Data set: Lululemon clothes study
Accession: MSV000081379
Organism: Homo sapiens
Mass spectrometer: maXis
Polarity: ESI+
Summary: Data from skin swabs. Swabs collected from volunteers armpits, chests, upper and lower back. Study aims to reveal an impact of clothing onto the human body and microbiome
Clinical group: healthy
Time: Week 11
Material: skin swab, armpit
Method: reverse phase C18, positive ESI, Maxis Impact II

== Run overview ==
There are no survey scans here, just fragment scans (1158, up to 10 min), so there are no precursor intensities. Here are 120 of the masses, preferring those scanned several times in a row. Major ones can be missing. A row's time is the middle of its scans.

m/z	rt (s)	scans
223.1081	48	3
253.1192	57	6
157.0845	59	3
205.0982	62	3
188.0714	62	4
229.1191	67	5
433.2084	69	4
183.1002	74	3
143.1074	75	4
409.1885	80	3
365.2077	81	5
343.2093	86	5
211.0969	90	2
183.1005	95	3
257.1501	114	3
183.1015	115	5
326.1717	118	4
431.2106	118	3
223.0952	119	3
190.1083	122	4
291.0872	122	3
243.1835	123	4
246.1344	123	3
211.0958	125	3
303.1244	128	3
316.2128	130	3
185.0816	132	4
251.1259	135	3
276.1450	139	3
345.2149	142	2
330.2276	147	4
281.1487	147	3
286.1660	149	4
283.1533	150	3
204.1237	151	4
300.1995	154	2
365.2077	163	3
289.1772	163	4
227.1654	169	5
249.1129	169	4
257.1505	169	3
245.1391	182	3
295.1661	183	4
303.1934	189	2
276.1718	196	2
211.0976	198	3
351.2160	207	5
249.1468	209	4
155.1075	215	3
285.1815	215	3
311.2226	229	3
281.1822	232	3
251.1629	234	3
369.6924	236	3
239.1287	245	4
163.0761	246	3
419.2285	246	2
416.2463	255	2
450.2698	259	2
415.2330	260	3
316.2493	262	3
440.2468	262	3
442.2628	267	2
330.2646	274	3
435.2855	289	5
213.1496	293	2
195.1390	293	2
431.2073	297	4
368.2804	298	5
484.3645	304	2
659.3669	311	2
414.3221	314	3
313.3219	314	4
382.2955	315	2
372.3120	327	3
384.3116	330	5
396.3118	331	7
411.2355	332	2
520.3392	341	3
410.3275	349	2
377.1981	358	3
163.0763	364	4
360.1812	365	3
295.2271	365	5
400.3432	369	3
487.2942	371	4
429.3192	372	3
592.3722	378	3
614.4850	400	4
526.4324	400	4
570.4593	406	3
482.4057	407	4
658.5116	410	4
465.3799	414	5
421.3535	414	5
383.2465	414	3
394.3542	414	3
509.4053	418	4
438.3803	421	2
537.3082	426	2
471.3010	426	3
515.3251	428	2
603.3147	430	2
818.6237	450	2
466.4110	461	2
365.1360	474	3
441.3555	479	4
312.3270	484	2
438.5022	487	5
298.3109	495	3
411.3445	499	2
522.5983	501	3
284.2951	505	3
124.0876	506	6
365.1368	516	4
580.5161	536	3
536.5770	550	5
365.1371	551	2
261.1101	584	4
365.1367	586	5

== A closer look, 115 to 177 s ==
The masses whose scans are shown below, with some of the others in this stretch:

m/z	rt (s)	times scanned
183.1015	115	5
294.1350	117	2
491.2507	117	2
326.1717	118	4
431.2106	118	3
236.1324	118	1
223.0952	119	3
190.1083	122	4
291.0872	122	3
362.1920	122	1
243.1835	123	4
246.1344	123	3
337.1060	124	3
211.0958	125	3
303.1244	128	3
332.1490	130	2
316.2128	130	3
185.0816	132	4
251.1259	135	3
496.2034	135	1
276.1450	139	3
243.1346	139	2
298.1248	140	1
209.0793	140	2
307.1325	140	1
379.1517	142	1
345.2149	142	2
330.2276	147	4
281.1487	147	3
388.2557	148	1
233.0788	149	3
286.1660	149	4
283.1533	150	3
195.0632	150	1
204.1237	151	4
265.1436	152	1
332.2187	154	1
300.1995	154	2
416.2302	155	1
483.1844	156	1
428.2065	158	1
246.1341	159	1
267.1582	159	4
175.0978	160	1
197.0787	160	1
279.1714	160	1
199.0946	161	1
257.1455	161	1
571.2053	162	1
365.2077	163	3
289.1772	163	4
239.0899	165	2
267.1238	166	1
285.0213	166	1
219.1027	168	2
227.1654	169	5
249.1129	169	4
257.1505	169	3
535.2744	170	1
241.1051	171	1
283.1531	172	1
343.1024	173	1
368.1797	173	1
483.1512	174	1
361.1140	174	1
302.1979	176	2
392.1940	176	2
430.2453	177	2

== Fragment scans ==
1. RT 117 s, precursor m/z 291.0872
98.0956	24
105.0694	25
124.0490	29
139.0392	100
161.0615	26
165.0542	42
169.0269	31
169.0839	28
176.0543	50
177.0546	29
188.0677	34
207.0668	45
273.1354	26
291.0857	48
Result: Ion formula probably C15H15O6+. Some main peaks are unassigned, so the spectrum may be mixed.

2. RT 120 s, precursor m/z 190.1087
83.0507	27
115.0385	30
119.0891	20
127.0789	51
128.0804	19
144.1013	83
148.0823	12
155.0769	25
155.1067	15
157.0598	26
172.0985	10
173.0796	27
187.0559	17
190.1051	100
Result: Ion formula probably C8H16NO4+.

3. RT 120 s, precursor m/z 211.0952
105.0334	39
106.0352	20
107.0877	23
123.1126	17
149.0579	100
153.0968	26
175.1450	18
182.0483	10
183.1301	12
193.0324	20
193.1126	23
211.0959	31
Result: Ion formula probably C11H15O4+. This scan alone may not settle the call.

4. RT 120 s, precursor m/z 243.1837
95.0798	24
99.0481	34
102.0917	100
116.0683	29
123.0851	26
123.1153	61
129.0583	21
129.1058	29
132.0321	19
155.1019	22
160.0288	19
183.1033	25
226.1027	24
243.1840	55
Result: Unassigned.

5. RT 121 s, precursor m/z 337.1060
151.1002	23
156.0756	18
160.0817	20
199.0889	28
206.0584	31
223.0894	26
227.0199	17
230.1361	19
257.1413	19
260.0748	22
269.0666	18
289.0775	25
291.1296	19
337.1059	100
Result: Ion formula probably C18H18NaO5+. This ion alone may not settle the call. Some main peaks are unassigned, so the spectrum may be mixed.

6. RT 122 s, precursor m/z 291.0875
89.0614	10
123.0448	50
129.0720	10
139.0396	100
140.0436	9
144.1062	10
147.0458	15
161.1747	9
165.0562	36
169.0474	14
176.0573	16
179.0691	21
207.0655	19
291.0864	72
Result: [M+H]+ of C15H14O6; a weak lead is epicatechin, Oc1cc(O)c2c(c1)OC(c1ccc(O)c(O)c1)C(O)C2 or something close to it. Confidence 0.52. Likely class: Flavonoids.
Possible structures for C15H14O6 [M+H]+ (probability):
- epicatechin, Oc1cc(O)c2c(c1)OC(c1ccc(O)c(O)c1)C(O)C2 0.32
- 3`,4,4`,5,7-Pentahydroxyflavan, Oc1cc(O)c2c(c1)OC(c1ccc(O)c(O)c1)CC2O 0.09
- 2-(2,3-dihydroxyphenyl)-3,4-dihydro-2H-chromene-3,5,7-triol, Oc1cc(O)c2c(c1)OC(c1cccc(O)c1O)C(O)C2 0.07
- other 0.52
Assigned peaks:
- 291.0864 = C15H15O6+ precursor
- 207.0655 = C11H11O4+ loss of C4H4O2
- 179.0691 = C10H11O3+
- 165.0562 = C9H9O3+
- 147.0458 = C9H7O2+
- 139.0396 = C7H7O3+
- 123.0448 = C7H7O2+
- 89.0614 = C4H9O2+

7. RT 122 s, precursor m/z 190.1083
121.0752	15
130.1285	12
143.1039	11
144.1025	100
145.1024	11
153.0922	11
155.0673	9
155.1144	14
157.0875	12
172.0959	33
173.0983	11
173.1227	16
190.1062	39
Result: Ion formula C8H16NO4+; adduct and structure open. Confidence 1.00. Likely class: Carboxylic acids and derivatives.
Assigned peaks:
- 190.1062 = C8H16NO4+ precursor
- 172.0959 = C8H14NO3+ loss of H2O
- 144.1025 = C7H14NO2+ loss of CH2O2

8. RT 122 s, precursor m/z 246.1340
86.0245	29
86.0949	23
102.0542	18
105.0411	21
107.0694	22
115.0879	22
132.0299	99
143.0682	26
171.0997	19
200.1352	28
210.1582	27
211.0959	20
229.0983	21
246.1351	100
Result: C11H20NO5+; most likely C11H19NO5 as [M+H]+. No structure assigned. This scan alone may not settle the call. Confidence 0.72.
Assigned peaks:
- 246.1351 = C11H20NO5+ precursor
- 211.0959 = C11H15O4+ loss of H2O + NH3
- 171.0997 = C9H15O3+ loss of C2H5NO2
- 132.0299 = C4H6NO4+
- 107.0694 = C4H11O3+
- 102.0542 = C4H8NO2+
- 86.0949 = C5H12N+
- 86.0245 = C3H4NO2+

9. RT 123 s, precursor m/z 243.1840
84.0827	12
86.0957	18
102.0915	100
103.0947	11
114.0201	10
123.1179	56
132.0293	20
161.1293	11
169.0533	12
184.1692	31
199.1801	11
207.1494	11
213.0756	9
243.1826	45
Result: Low-mass fragments fit 123.1179 C9H15+, 86.0957 C5H12N+, 84.0827 C5H10N+.

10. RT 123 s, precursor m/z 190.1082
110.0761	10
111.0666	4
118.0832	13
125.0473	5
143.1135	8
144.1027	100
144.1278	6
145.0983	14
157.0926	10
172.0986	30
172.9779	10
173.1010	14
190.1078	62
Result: Ion formula C8H16NO4+; adduct and structure open. This scan alone may not settle the call. Confidence 0.98.
Assigned peaks:
- 190.1078 = C8H16NO4+ precursor
- 172.0986 = C8H14NO3+ loss of H2O
- 144.1027 = C7H14NO2+ loss of CH2O2

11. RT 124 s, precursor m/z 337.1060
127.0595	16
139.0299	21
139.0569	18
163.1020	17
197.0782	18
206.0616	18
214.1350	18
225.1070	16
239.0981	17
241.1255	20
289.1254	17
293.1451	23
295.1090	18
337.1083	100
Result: Ion formula probably C18H18NaO5+. This ion alone may not settle the call.

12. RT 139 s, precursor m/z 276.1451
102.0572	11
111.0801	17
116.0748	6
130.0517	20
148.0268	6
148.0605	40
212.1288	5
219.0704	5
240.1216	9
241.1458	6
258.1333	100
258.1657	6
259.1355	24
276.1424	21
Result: C12H22NO6+; most likely C12H21NO6 as [M+H]+. No structure assigned. Confidence 0.95.
Possible structures for C12H21NO6 [M+H]+ (probability):
- CCCC(O)CCC(=O)NC(CCC(=O)O)C(=O)O (in silico) 0.08
- 2-(3-hydroxyheptanoylamino)pentanedioic acid, CCCCC(O)CC(=O)NC(CCC(=O)O)C(=O)O (in silico) 0.08
- other 0.84
Assigned peaks:
- 276.1424 = C12H22NO6+ precursor
- 258.1333 = C12H20NO5+ loss of H2O
- 240.1216 = C12H18NO4+ loss of 2 H2O
- 212.1288 = C11H18NO3+ loss of CH2O2 + H2O
- 148.0605 = C5H10NO4+
- 130.0517 = C5H8NO3+
- 111.0801 = C7H11O+

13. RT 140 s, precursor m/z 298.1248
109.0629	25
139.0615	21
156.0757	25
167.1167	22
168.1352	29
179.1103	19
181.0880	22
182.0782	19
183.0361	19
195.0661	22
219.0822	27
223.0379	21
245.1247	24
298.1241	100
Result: Comes out with scan 12, and the two masses fit one molecule, C12H21NO6, as [M+H]+ there and [M+Na]+ here. So this ion is probably C12H21NNaO6+.
Assigned peaks:
- 298.1241 = C12H21NNaO6+ precursor
- 219.0822 = C7H16NaO6+ loss of C5H5N
- 195.0661 = C10H11O4+
- 182.0782 = C7H13NNaO3+
- 181.0880 = C10H13O3+
- 168.1352 = C8H19NNaO+
- 139.0615 = C4H11O5+
- 109.0629 = C5H10NaO+

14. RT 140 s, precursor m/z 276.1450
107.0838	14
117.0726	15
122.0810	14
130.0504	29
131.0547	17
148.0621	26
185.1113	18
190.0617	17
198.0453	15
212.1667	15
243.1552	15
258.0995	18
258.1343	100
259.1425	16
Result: Ion formula C12H22NO6+; adduct and structure open. This scan alone may not settle the call.

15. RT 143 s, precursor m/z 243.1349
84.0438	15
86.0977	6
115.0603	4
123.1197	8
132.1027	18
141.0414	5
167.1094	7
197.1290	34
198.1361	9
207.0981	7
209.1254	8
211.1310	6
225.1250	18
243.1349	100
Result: C11H19N2O4+; most likely C11H18N2O4 as [M+H]+. No structure assigned. Confidence 0.77. Likely class: Carboxylic acids and derivatives.
Possible structures for C11H18N2O4 [M+H]+ (probability):
- Pyroglutamylleucine, CC(C)CC(NC(=O)C1CCC(=O)N1)C(=O)O 0.38
- PyroglutamylIsoleucine, CCC(C)C(NC(=O)C1CCC(=O)N1)C(=O)O 0.11
- 2-[(5-oxopyrrolidine-2-carbonyl)amino]hexanoic acid, CCCCC(NC(=O)C1CCC(=O)N1)C(=O)O 0.04
- other 0.47
Assigned peaks:
- 243.1349 = C11H19N2O4+ precursor
- 225.1250 = C11H17N2O3+ loss of H2O
- 197.1290 = C10H17N2O2+ loss of CH2O2
- 132.1027 = C6H14NO2+
- 86.0977 = C5H12N+
- 84.0438 = C4H6NO+

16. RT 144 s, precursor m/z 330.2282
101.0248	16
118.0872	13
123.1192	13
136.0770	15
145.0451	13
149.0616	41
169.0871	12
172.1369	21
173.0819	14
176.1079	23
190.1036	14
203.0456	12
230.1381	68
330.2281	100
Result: Ion formula probably C17H32NO5+. This scan alone may not settle the call. Confidence 0.69.
Assigned peaks:
- 330.2281 = C17H32NO5+ precursor
- 230.1381 = C11H20NO4+
- 176.1079 = C11H14NO+
- 173.0819 = C8H13O4+
- 169.0871 = C9H13O3+
- 149.0616 = C9H9O2+
- 136.0770 = C8H10NO+
- 118.0872 = C5H12NO2+
- 101.0248 = C4H5O3+

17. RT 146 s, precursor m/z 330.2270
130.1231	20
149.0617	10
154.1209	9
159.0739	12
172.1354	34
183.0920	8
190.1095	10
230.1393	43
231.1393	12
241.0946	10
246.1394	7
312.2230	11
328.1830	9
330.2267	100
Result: Ion formula probably C17H32NO5+. This scan alone may not settle the call.

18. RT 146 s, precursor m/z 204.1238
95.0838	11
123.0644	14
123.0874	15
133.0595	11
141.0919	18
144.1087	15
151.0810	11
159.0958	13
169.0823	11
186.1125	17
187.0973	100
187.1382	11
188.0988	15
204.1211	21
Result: Ion formula probably C9H18NO4+. Confidence 0.55.
Assigned peaks:
- 204.1211 = C9H18NO4+ precursor
- 187.0973 = C9H15O4+ loss of NH3
- 186.1125 = C9H16NO3+ loss of H2O
- 141.0919 = C8H13O2+ loss of CH5NO2
- 123.0644 = C4H11O4+ loss of C5H7N
- 95.0838 = C7H11+

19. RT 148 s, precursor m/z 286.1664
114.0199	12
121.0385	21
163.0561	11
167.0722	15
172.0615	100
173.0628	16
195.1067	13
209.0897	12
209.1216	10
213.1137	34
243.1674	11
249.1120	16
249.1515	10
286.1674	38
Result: C14H24NO5+; most likely C14H23NO5 as [M+H]+. No structure assigned. This scan alone may not settle the call. Confidence 0.88.
Assigned peaks:
- 286.1674 = C14H24NO5+ precursor
- 213.1137 = C11H17O4+ loss of C3H7NO
- 172.0615 = C7H10NO4+
- 167.0722 = C9H11O3+
- 114.0199 = C4H4NO3+

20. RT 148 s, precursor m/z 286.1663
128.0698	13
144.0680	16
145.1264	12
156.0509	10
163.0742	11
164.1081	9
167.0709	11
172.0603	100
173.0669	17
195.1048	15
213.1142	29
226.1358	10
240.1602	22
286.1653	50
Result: C14H24NO5+; most likely C14H23NO5 as [M+H]+. No structure assigned. This scan alone may not settle the call. Confidence 0.88.
Assigned peaks:
- 286.1653 = C14H24NO5+ precursor
- 240.1602 = C13H22NO3+ loss of CH2O2
- 213.1142 = C11H17O4+ loss of C3H7NO
- 172.0603 = C7H10NO4+
- 167.0709 = C9H11O3+
- 164.1081 = C10H14NO+
- 128.0698 = C6H10NO2+

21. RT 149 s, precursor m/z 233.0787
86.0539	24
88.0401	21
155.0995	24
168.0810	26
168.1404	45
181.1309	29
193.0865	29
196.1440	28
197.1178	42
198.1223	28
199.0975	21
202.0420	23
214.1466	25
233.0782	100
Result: Ion formula probably C11H14NaO4+. This ion alone may not settle the call. Some main peaks are unassigned, so the spectrum may be mixed.

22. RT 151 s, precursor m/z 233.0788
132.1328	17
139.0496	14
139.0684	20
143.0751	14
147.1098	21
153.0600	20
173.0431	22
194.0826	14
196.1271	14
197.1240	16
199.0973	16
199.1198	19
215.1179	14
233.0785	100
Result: Ion formula probably C11H14NaO4+. This ion alone may not settle the call. Some main peaks are unassigned, so the spectrum may be mixed.

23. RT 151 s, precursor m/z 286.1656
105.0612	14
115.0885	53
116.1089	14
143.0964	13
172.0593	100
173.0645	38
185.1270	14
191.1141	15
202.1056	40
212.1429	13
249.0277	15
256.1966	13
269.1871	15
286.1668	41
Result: C14H24NO5+; most likely C14H23NO5 as [M+H]+. No structure assigned. This scan alone may not settle the call. Confidence 0.90.
Assigned peaks:
- 286.1668 = C14H24NO5+ precursor
- 202.1056 = C9H16NO4+ loss of C5H8O
- 172.0593 = C7H10NO4+
- 116.1089 = C6H14NO+

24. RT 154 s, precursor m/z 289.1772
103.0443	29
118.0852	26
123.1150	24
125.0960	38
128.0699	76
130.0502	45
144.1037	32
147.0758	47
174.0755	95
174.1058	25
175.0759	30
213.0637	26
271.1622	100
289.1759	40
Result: C13H25N2O5+; most likely C13H24N2O5 as [M+H]+. No structure assigned. This scan alone may not settle the call. Confidence 0.77.
Possible structures for C13H24N2O5 [M+H]+ (probability):
- 5-amino-2-(3-hydroxyoctanoylamino)-5-oxopentanoic acid, CCCCCC(O)CC(=O)NC(CCC(N)=O)C(=O)O (in silico) 0.13
- CCCCC(C)(O)CC(=O)NC(CCC(N)=O)C(=O)O 0.05
- other 0.82
Assigned peaks:
- 289.1759 = C13H25N2O5+ precursor
- 271.1622 = C13H23N2O4+ loss of H2O
- 174.0755 = C7H12NO4+
- 147.0758 = C5H11N2O3+
- 144.1037 = C7H14NO2+
- 130.0502 = C5H8NO3+
- 128.0699 = C6H10NO2+
- 125.0960 = C8H13O+
- 123.1150 = C9H15+
- 118.0852 = C5H12NO2+

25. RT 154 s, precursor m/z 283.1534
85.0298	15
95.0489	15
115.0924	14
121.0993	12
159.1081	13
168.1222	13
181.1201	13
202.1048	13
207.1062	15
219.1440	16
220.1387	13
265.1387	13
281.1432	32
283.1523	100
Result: Ion formula probably C15H23O5+. This scan alone may not settle the call. Some main peaks are unassigned, so the spectrum may be mixed.

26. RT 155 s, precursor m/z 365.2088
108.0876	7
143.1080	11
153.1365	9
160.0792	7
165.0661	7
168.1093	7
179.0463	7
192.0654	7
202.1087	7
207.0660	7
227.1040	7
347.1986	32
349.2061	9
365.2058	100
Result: Neutral losses: H2O to 347.1986.

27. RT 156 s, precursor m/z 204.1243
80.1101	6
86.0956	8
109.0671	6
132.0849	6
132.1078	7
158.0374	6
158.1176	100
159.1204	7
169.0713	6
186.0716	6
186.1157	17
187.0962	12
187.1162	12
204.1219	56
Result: Ion formula probably C9H18NO4+. Confidence 0.73. Likely class: Carboxylic acids and derivatives.
Assigned peaks:
- 204.1219 = C9H18NO4+ precursor
- 187.0962 = C9H15O4+ loss of NH3
- 158.1176 = C8H16NO2+ loss of CH2O2
- 86.0956 = C5H12N+

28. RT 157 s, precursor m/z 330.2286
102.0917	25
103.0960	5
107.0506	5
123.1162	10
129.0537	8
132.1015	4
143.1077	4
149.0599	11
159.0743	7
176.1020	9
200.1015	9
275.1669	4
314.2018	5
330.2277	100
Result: Ion formula probably C17H32NO5+. This scan alone may not settle the call.

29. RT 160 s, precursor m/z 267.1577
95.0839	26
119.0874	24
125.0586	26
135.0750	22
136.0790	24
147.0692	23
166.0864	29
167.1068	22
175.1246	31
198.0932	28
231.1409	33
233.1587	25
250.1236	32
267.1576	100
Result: Ion formula probably C15H23O4+. Some main peaks are unassigned, so the spectrum may be mixed.

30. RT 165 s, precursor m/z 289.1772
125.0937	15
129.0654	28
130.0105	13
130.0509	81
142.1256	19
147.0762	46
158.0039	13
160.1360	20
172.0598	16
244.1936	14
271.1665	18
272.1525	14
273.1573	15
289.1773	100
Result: C13H25N2O5+; most likely C13H24N2O5 as [M+H]+. No structure assigned. Confidence 0.79.
Possible structures for C13H24N2O5 [M+H]+ (probability):
- 5-amino-2-(3-hydroxyoctanoylamino)-5-oxopentanoic acid, CCCCCC(O)CC(=O)NC(CCC(N)=O)C(=O)O (in silico) 0.11
- CCCCC(C)(O)CC(=O)NC(CCC(N)=O)C(=O)O 0.07
- other 0.82
Assigned peaks:
- 289.1773 = C13H25N2O5+ precursor
- 272.1525 = C13H22NO5+ loss of NH3
- 271.1665 = C13H23N2O4+ loss of H2O
- 172.0598 = C7H10NO4+
- 147.0762 = C5H11N2O3+
- 130.0509 = C5H8NO3+
- 129.0654 = C5H9N2O2+

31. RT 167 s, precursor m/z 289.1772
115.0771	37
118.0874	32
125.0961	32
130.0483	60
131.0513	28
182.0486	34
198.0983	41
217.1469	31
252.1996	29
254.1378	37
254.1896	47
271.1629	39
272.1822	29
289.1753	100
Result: Ion formula C13H25N2O5+; adduct and structure open. This scan alone may not settle the call.

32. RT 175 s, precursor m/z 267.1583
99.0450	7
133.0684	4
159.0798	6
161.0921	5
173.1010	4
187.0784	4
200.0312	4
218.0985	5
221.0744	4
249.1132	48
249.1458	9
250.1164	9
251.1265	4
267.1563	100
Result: Ion formula probably C15H23O4+. This scan alone may not settle the call.

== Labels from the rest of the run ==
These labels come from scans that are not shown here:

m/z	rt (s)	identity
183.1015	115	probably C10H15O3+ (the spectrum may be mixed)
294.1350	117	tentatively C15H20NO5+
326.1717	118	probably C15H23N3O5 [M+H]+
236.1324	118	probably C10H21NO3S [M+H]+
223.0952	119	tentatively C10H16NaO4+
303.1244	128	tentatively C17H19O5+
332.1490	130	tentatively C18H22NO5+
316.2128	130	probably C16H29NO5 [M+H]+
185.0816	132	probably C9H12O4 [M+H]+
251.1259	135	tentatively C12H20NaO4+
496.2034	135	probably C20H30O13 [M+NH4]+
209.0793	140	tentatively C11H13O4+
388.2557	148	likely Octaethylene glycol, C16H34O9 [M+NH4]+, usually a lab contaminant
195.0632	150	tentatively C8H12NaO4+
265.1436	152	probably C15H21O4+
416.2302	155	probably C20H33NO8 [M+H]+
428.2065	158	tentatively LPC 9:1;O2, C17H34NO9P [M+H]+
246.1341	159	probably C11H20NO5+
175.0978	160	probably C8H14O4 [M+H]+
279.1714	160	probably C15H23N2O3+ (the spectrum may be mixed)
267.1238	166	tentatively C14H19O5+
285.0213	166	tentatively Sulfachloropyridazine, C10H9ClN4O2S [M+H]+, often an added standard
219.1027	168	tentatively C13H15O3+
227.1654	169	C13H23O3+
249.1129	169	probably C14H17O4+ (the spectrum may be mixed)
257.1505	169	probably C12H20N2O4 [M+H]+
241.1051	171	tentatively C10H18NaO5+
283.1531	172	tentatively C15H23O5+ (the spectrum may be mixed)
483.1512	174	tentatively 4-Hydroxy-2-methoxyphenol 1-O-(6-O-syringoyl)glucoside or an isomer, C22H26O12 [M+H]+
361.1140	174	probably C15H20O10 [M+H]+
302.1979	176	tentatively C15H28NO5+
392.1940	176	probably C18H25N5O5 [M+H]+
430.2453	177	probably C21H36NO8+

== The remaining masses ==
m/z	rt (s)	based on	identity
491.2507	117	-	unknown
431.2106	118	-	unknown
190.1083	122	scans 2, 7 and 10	tentatively C8H16NO4+
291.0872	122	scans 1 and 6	tentatively epicatechin or an isomer, C15H14O6 [M+H]+
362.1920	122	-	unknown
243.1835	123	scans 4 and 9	unknown
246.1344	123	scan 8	probably C11H19NO5 [M+H]+
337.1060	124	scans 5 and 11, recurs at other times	tentatively C18H18NaO5+ (the spectrum may be mixed) (perhaps background, or a peak's tail)
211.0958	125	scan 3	tentatively C11H15O4+
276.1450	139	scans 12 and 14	probably C12H21NO6 [M+H]+
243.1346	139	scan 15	probably C11H18N2O4 [M+H]+
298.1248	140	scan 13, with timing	probably [M+Na]+ of the molecule that gives 276.1450 (C12H21NO6)
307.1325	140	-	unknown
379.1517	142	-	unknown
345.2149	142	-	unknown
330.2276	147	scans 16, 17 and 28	tentatively C17H32NO5+
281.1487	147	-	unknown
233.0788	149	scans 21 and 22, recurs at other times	tentatively C11H14NaO4+ (the spectrum may be mixed) (perhaps background, or a peak's tail)
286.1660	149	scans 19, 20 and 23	probably C14H23NO5 [M+H]+
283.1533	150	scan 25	tentatively C15H23O5+ (the spectrum may be mixed)
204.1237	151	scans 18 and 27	tentatively C9H18NO4+
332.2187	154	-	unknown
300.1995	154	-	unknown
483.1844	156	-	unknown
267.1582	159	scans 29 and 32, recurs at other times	tentatively C15H23O4+ (the spectrum may be mixed) (perhaps background, or a peak's tail)
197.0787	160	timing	probably [M+Na]+ of the molecule that gives 175.0978 (C8H14O4)
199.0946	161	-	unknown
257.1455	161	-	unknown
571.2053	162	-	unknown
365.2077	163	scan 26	unknown
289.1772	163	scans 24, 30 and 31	probably C13H24N2O5 [M+H]+
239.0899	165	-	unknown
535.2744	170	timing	probably [2M+Na]+ of the molecule that gives 257.1505 (C12H20N2O4)
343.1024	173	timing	probably [M+H-H2O]+ of the molecule that gives 361.1140 (C15H20O10)
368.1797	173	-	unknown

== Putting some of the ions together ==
- At 139 s, 2 masses probably come from one molecule, C12H21NO6: 276.1450 [M+H]+ and 298.1248 [M+Na]+.
- At 160 s, 2 masses probably come from one molecule, C8H14O4: 175.0978 [M+H]+ and 197.0787 [M+Na]+.
- At 169 s, 2 masses probably come from one molecule, C12H20N2O4: 257.1505 [M+H]+ and 535.2744 [2M+Na]+.
- At 174 s, 2 masses probably come from one molecule, C15H20O10: 361.1140 [M+H]+ and 343.1024 [M+H-H2O]+.